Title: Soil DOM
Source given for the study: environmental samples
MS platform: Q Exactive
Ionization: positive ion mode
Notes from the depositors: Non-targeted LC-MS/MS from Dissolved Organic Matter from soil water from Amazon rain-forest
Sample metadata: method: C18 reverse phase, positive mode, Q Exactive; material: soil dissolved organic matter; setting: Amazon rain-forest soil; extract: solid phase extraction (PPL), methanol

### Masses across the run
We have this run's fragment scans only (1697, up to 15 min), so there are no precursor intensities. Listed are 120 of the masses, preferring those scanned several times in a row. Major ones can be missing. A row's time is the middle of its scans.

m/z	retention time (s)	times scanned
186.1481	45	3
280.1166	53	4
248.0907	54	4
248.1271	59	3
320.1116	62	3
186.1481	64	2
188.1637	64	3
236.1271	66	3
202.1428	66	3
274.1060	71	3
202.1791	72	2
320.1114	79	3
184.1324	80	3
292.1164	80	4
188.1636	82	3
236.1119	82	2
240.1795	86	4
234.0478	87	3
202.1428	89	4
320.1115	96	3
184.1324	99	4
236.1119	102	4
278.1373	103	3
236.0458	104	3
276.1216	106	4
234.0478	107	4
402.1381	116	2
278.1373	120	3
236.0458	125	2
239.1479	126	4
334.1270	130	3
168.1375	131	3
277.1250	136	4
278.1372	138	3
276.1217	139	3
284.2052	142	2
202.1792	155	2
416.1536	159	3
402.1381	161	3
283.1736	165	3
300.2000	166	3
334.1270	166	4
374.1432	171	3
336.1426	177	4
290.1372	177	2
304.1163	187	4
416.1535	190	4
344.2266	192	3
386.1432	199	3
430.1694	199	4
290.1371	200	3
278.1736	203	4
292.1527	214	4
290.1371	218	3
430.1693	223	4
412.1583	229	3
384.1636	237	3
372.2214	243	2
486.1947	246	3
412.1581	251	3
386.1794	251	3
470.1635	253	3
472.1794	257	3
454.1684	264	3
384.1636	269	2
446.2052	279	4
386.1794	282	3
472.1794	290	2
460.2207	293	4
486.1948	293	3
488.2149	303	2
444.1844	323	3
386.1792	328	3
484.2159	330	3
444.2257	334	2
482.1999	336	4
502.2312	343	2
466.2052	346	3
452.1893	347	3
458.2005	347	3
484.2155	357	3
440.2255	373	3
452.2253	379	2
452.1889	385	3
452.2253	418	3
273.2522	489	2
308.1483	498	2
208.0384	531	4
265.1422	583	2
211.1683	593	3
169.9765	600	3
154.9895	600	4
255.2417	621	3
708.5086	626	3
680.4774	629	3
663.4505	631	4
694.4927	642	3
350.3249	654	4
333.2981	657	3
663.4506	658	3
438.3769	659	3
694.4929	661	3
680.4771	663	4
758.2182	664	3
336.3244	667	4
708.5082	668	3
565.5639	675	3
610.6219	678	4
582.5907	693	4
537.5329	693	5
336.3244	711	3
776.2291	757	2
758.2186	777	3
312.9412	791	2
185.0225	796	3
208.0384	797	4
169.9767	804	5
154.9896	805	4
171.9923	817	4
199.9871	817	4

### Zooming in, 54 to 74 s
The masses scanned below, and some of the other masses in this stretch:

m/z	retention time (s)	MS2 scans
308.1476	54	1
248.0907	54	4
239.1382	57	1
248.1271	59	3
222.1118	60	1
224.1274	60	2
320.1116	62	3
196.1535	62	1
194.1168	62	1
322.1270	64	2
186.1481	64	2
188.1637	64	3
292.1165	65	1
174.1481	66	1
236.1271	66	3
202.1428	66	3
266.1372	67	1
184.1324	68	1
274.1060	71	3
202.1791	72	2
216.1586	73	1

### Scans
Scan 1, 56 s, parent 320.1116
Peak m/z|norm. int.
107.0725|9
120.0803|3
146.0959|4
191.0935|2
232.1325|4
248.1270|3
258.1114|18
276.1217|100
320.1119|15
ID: Tentative composition C16H18NO6+. Another ion of the same compound would help confirm this.
Peak assignments: 320.1119 = C16H18NO6+ precursor | 276.1217 = C15H18NO4+ (CO2 lost) | 258.1114 = C15H16NO3+ (CH2O3 lost) | 232.1325 = C14H18NO2+ (C2O4 lost)

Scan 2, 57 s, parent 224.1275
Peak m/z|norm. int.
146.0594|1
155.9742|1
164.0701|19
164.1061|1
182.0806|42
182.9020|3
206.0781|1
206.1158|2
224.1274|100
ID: Composition C12H18NO3+; not identified further.
Peak assignments: 224.1274 = C12H18NO3+ precursor | 182.0806 = C9H12NO3+ (C3H6 lost) | 164.0701 = C9H10NO2+ (C3H8O lost)

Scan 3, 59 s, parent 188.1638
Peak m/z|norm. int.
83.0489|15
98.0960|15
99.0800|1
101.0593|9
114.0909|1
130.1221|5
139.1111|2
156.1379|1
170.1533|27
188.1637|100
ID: Composition C10H22NO2+; not identified further.
Peak assignments: 188.1637 = C10H22NO2+ precursor | 170.1533 = C10H20NO+ (H2O lost) | 156.1379 = C9H18NO+ (CH4O lost) | 139.1111 = C9H15O+ | 130.1221 = C7H16NO+ (C3H6O lost) | 114.0909 = C6H12NO+ (C4H10O lost) | 101.0593 = C5H9O2+ (C5H13N lost) | 98.0960 = C6H12N+ (C4H10O2 lost) | 83.0489 = C5H7O+

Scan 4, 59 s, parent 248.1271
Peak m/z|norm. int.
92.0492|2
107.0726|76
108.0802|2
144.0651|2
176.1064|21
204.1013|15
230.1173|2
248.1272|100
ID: Composition C14H18NO3+; not identified further.
Peak assignments: 248.1272 = C14H18NO3+ precursor | 204.1013 = C12H14NO2+ (C2H4O lost) | 176.1064 = C11H14NO+ (C3H4O2 lost) | 107.0726 = C7H9N+•

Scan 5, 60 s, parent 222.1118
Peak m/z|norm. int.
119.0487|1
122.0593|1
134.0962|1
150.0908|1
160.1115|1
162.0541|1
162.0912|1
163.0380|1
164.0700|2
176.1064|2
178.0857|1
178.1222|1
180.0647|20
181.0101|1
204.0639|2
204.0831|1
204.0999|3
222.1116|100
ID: Composition C12H16NO3+; not identified further.
Peak assignments: 222.1116 = C12H16NO3+ precursor | 180.0647 = C9H10NO3+ (C3H6 lost) | 176.1064 = C11H14NO+ (CH2O2 lost) | 164.0700 = C9H10NO2+ (C3H6O lost) | 162.0912 = C10H12NO+ (C2H4O2 lost) | 162.0541 = C9H8NO2+ (C3H8O lost) | 160.1115 = C11H14N+ (CH2O3 lost)

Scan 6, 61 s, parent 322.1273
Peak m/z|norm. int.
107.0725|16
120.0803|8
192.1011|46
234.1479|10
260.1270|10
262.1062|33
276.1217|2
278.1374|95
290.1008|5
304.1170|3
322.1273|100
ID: Composition C16H20NO6+; not identified further.
Peak assignments: 322.1273 = C16H20NO6+ precursor | 290.1008 = C15H16NO5+ (CH4O lost) | 278.1374 = C15H20NO4+ (CO2 lost) | 262.1062 = C14H16NO4+ (C2H4O2 lost) | 260.1270 = C15H18NO3+ (CH2O3 lost) | 234.1479 = C14H20NO2+ (C2O4 lost) | 192.1011 = C11H14NO2+ | 120.0803 = C8H10N+ | 107.0725 = C7H9N+•

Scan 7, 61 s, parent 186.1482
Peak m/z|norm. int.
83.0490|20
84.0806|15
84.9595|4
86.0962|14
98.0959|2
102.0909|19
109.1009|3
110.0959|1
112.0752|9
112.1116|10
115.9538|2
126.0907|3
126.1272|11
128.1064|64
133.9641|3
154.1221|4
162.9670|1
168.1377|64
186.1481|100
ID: Composition C10H20NO2+; not identified further.
Peak assignments: 186.1481 = C10H20NO2+ precursor | 168.1377 = C10H18NO+ (H2O lost) | 154.1221 = C9H16NO+ (CH4O lost) | 128.1064 = C7H14NO+ (C3H6O lost) | 126.1272 = C8H16N+ (C2H4O2 lost) | 126.0907 = C7H12NO+ (C3H8O lost) | 112.1116 = C7H14N+ (C3H6O2 lost) | 112.0752 = C6H10NO+ (C4H10O lost) | 109.1009 = C8H13+ (C2H7NO2 lost) | 102.0909 = C5H12NO+ (C5H8O lost) | 86.0962 = C5H12N+ | 84.0806 = C5H10N+ | 83.0490 = C5H7O+

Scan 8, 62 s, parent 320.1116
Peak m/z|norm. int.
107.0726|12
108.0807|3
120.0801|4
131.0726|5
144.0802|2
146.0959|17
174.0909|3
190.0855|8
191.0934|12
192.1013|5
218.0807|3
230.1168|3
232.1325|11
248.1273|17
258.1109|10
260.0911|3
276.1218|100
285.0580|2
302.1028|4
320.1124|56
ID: Tentative composition C16H18NO6+. Another ion of the same compound would help confirm this.
Peak assignments: 320.1124 = C16H18NO6+ precursor | 276.1218 = C15H18NO4+ (CO2 lost) | 258.1109 = C15H16NO3+ (CH2O3 lost) | 248.1273 = C14H18NO3+ (C2O3 lost) | 232.1325 = C14H18NO2+ (C2O4 lost) | 192.1013 = C11H14NO2+ | 191.0934 = C11H13NO2+• | 190.0855 = C11H12NO2+ | 146.0959 = C10H12N+ | 120.0801 = C8H10N+ | 107.0726 = C7H9N+•

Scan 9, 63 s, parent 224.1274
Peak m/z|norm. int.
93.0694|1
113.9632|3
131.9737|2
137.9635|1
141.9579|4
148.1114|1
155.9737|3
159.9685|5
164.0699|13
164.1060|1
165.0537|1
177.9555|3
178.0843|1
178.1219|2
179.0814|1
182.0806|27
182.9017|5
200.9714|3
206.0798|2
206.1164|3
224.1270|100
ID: Composition C12H18NO3+; not identified further.
Peak assignments: 224.1270 = C12H18NO3+ precursor | 206.1164 = C12H16NO2+ (H2O lost) | 182.0806 = C9H12NO3+ (C3H6 lost) | 178.1219 = C11H16NO+ (CH2O2 lost) | 164.0699 = C9H10NO2+ (C3H8O lost)

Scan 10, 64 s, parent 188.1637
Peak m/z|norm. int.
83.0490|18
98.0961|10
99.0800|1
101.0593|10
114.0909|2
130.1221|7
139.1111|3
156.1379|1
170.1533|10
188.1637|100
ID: Composition C10H22NO2+; not identified further.
Peak assignments: 188.1637 = C10H22NO2+ precursor | 170.1533 = C10H20NO+ (H2O lost) | 156.1379 = C9H18NO+ (CH4O lost) | 139.1111 = C9H15O+ | 130.1221 = C7H16NO+ (C3H6O lost) | 114.0909 = C6H12NO+ (C4H10O lost) | 101.0593 = C5H9O2+ (C5H13N lost) | 98.0961 = C6H12N+ (C4H10O2 lost) | 83.0490 = C5H7O+

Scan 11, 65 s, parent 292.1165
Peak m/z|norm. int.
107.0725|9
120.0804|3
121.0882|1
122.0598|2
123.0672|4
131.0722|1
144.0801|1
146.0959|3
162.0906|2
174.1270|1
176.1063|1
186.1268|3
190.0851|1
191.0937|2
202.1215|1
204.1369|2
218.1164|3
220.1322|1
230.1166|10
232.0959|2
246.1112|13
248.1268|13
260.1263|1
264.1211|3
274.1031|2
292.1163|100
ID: Composition C15H18NO5+; not identified further.
Peak assignments: 292.1163 = C15H18NO5+ precursor | 264.1211 = C14H18NO4+ (CO lost) | 248.1268 = C14H18NO3+ (CO2 lost) | 246.1112 = C14H16NO3+ (CH2O2 lost) | 232.0959 = C13H14NO3+ (C2H4O2 lost) | 230.1166 = C14H16NO2+ (CH2O3 lost) | 220.1322 = C13H18NO2+ (C2O3 lost) | 218.1164 = C13H16NO2+ (C2H2O3 lost) | 204.1369 = C13H18NO+ (C2O4 lost) | 202.1215 = C13H16NO+ (C2H2O4 lost) | 191.0937 = C11H13NO2+• | 190.0851 = C11H12NO2+ | 186.1268 = C13H16N+ | 174.1270 = C12H16N+ | 162.0906 = C10H12NO+ | 146.0959 = C10H12N+ | 144.0801 = C10H10N+ | 123.0672 = C7H9NO+• | 122.0598 = C7H8NO+ | 120.0804 = C8H10N+ | 107.0725 = C7H9N+•

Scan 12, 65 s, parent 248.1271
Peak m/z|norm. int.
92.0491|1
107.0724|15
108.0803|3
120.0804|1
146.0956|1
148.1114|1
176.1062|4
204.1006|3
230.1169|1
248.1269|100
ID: Composition C14H18NO3+; not identified further.
Peak assignments: 248.1269 = C14H18NO3+ precursor | 230.1169 = C14H16NO2+ (H2O lost) | 204.1006 = C12H14NO2+ (C2H4O lost) | 176.1062 = C11H14NO+ (C3H4O2 lost) | 148.1114 = C10H14N+ | 120.0804 = C8H10N+ | 108.0803 = C7H10N+ | 107.0724 = C7H9N+•

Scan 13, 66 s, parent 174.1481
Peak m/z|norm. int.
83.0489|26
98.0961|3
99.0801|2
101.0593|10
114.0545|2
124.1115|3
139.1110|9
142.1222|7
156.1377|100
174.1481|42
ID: Ion C9H20NO2+, likely [M+H]+ of C9H19NO2; structure open.
Peak assignments: 174.1481 = C9H20NO2+ precursor | 156.1377 = C9H18NO+ (H2O lost) | 142.1222 = C8H16NO+ (CH4O lost) | 139.1110 = C9H15O+ (H2O + NH3 lost) | 101.0593 = C5H9O2+ (C4H11N lost) | 83.0489 = C5H7O+

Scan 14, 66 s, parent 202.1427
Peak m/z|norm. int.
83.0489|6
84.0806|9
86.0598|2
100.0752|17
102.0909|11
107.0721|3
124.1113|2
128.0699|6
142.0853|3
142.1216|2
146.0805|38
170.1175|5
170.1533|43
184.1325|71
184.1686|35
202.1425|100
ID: Ion C10H20NO3+, likely [M+H]+ of C10H19NO3; structure open.
Peak assignments: 202.1425 = C10H20NO3+ precursor | 184.1325 = C10H18NO2+ (H2O lost) | 170.1175 = C9H16NO2+ (CH4O lost) | 146.0805 = C6H12NO3+ (C4H8 lost) | 128.0699 = C6H10NO2+ (C4H10O lost) | 102.0909 = C5H12NO+ | 100.0752 = C5H10NO+ | 84.0806 = C5H10N+ | 83.0489 = C5H7O+

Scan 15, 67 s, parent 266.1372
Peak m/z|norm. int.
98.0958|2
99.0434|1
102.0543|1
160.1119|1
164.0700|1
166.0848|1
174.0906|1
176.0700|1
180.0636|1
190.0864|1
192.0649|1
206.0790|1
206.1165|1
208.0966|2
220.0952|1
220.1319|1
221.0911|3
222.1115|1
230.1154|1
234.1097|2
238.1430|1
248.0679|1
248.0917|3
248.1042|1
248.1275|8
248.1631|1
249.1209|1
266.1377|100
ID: Composition C14H20NO4+; not identified further.
Peak assignments: 266.1377 = C14H20NO4+ precursor | 248.1275 = C14H18NO3+ (H2O lost) | 248.1042 = C14H16O4+• | 238.1430 = C13H20NO3+ (CO lost) | 222.1115 = C12H16NO3+ (C2H4O lost) | 220.1319 = C13H18NO2+ (CH2O2 lost) | 220.0952 = C12H14NO3+ (C2H6O lost) | 208.0966 = C11H14NO3+ (C3H6O lost) | 206.1165 = C12H16NO2+ (C2H4O2 lost) | 192.0649 = C10H10NO3+ (C4H10O lost) | 190.0864 = C11H12NO2+ (C3H8O2 lost) | 176.0700 = C10H10NO2+ (C4H10O2 lost) | 174.0906 = C11H12NO+ (C3H8O3 lost) | 166.0848 = C9H12NO2+ | 164.0700 = C9H10NO2+ | 160.1119 = C11H14N+ | 102.0543 = C4H8NO2+ | 99.0434 = C5H7O2+ | 98.0958 = C6H12N+

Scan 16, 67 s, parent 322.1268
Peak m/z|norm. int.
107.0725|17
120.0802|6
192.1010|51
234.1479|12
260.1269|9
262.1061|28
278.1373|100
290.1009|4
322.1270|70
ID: Composition C16H20NO6+; not identified further.
Peak assignments: 322.1270 = C16H20NO6+ precursor | 290.1009 = C15H16NO5+ (CH4O lost) | 278.1373 = C15H20NO4+ (CO2 lost) | 262.1061 = C14H16NO4+ (C2H4O2 lost) | 260.1269 = C15H18NO3+ (CH2O3 lost) | 234.1479 = C14H20NO2+ (C2O4 lost) | 192.1010 = C11H14NO2+ | 120.0802 = C8H10N+ | 107.0725 = C7H9N+•

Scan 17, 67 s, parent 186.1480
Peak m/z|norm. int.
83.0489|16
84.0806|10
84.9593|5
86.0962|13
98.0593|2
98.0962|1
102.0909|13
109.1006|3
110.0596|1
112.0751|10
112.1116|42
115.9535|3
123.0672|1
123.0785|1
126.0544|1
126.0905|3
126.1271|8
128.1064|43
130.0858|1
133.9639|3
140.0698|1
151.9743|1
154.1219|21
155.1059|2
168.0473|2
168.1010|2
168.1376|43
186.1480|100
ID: Composition C10H20NO2+; not identified further.
Peak assignments: 186.1480 = C10H20NO2+ precursor | 168.1376 = C10H18NO+ (H2O lost) | 155.1059 = C9H15O2+ (CH5N lost) | 154.1219 = C9H16NO+ (CH4O lost) | 128.1064 = C7H14NO+ (C3H6O lost) | 126.1271 = C8H16N+ (C2H4O2 lost) | 126.0905 = C7H12NO+ (C3H8O lost) | 112.1116 = C7H14N+ (C3H6O2 lost) | 112.0751 = C6H10NO+ (C4H10O lost) | 109.1006 = C8H13+ (C2H7NO2 lost) | 102.0909 = C5H12NO+ (C5H8O lost) | 98.0593 = C5H8NO+ (C5H12O lost) | 86.0962 = C5H12N+ | 84.0806 = C5H10N+ | 83.0489 = C5H7O+

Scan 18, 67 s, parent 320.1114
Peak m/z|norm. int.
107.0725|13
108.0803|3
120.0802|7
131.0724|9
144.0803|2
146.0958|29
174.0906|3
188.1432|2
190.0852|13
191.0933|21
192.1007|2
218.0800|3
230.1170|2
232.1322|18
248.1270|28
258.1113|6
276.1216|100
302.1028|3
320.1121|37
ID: Tentative composition C16H18NO6+. Another ion of the same compound would help confirm this.
Peak assignments: 320.1121 = C16H18NO6+ precursor | 276.1216 = C15H18NO4+ (CO2 lost) | 258.1113 = C15H16NO3+ (CH2O3 lost) | 248.1270 = C14H18NO3+ (C2O3 lost) | 232.1322 = C14H18NO2+ (C2O4 lost) | 191.0933 = C11H13NO2+• | 190.0852 = C11H12NO2+ | 146.0958 = C10H12N+ | 120.0802 = C8H10N+ | 107.0725 = C7H9N+•

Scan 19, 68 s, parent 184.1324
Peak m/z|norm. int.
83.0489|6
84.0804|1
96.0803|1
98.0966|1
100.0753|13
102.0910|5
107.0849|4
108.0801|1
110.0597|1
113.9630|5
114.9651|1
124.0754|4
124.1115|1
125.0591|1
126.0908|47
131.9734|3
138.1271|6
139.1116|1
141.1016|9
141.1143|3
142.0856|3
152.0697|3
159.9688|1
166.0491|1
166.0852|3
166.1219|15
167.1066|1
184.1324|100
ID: Composition C10H18NO2+; not identified further.
Peak assignments: 184.1324 = C10H18NO2+ precursor | 166.1219 = C10H16NO+ (H2O lost) | 142.0856 = C7H12NO2+ (C3H6 lost) | 138.1271 = C9H16N+ (CH2O2 lost) | 126.0908 = C7H12NO+ (C3H6O lost) | 124.0754 = C7H10NO+ (C3H8O lost) | 107.0849 = C8H11+ (C2H7NO2 lost) | 102.0910 = C5H12NO+ (C5H6O lost) | 100.0753 = C5H10NO+ (C5H8O lost) | 83.0489 = C5H7O+

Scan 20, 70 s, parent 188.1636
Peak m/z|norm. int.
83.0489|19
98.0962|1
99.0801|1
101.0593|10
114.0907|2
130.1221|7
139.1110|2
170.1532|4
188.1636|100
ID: Composition C10H22NO2+; not identified further.
Peak assignments: 188.1636 = C10H22NO2+ precursor | 170.1532 = C10H20NO+ (H2O lost) | 139.1110 = C9H15O+ | 130.1221 = C7H16NO+ (C3H6O lost) | 114.0907 = C6H12NO+ (C4H10O lost) | 101.0593 = C5H9O2+ (C5H13N lost) | 98.0962 = C6H12N+ (C4H10O2 lost) | 83.0489 = C5H7O+

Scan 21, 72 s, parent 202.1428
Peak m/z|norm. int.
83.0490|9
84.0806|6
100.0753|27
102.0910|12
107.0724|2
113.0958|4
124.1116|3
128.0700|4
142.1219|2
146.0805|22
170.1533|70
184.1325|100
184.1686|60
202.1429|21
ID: Ion C10H20NO3+, likely [M+H]+ of C10H19NO3; structure open.
Peak assignments: 202.1429 = C10H20NO3+ precursor | 184.1325 = C10H18NO2+ (H2O lost) | 146.0805 = C6H12NO3+ (C4H8 lost) | 113.0958 = C7H13O+ (C3H7NO2 lost) | 102.0910 = C5H12NO+ | 100.0753 = C5H10NO+ | 84.0806 = C5H10N+ | 83.0490 = C5H7O+

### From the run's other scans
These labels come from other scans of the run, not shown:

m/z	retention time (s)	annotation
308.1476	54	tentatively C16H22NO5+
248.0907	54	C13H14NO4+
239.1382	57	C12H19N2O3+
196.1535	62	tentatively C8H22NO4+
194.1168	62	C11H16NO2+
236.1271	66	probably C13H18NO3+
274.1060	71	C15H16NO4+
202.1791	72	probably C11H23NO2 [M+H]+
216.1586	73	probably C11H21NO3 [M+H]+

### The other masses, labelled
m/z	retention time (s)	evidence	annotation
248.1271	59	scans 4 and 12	C14H18NO3+
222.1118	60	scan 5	C12H16NO3+
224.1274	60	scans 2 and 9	C12H18NO3+
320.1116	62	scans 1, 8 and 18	tentatively C16H18NO6+
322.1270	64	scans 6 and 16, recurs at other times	C16H20NO6+ (perhaps background, or a peak's tail)
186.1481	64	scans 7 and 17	C10H20NO2+
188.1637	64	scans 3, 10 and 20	C10H22NO2+
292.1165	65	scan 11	C15H18NO5+
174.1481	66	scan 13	probably C9H19NO2 [M+H]+
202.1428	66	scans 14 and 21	probably C10H19NO3 [M+H]+
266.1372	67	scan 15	C14H20NO4+
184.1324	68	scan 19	C10H18NO2+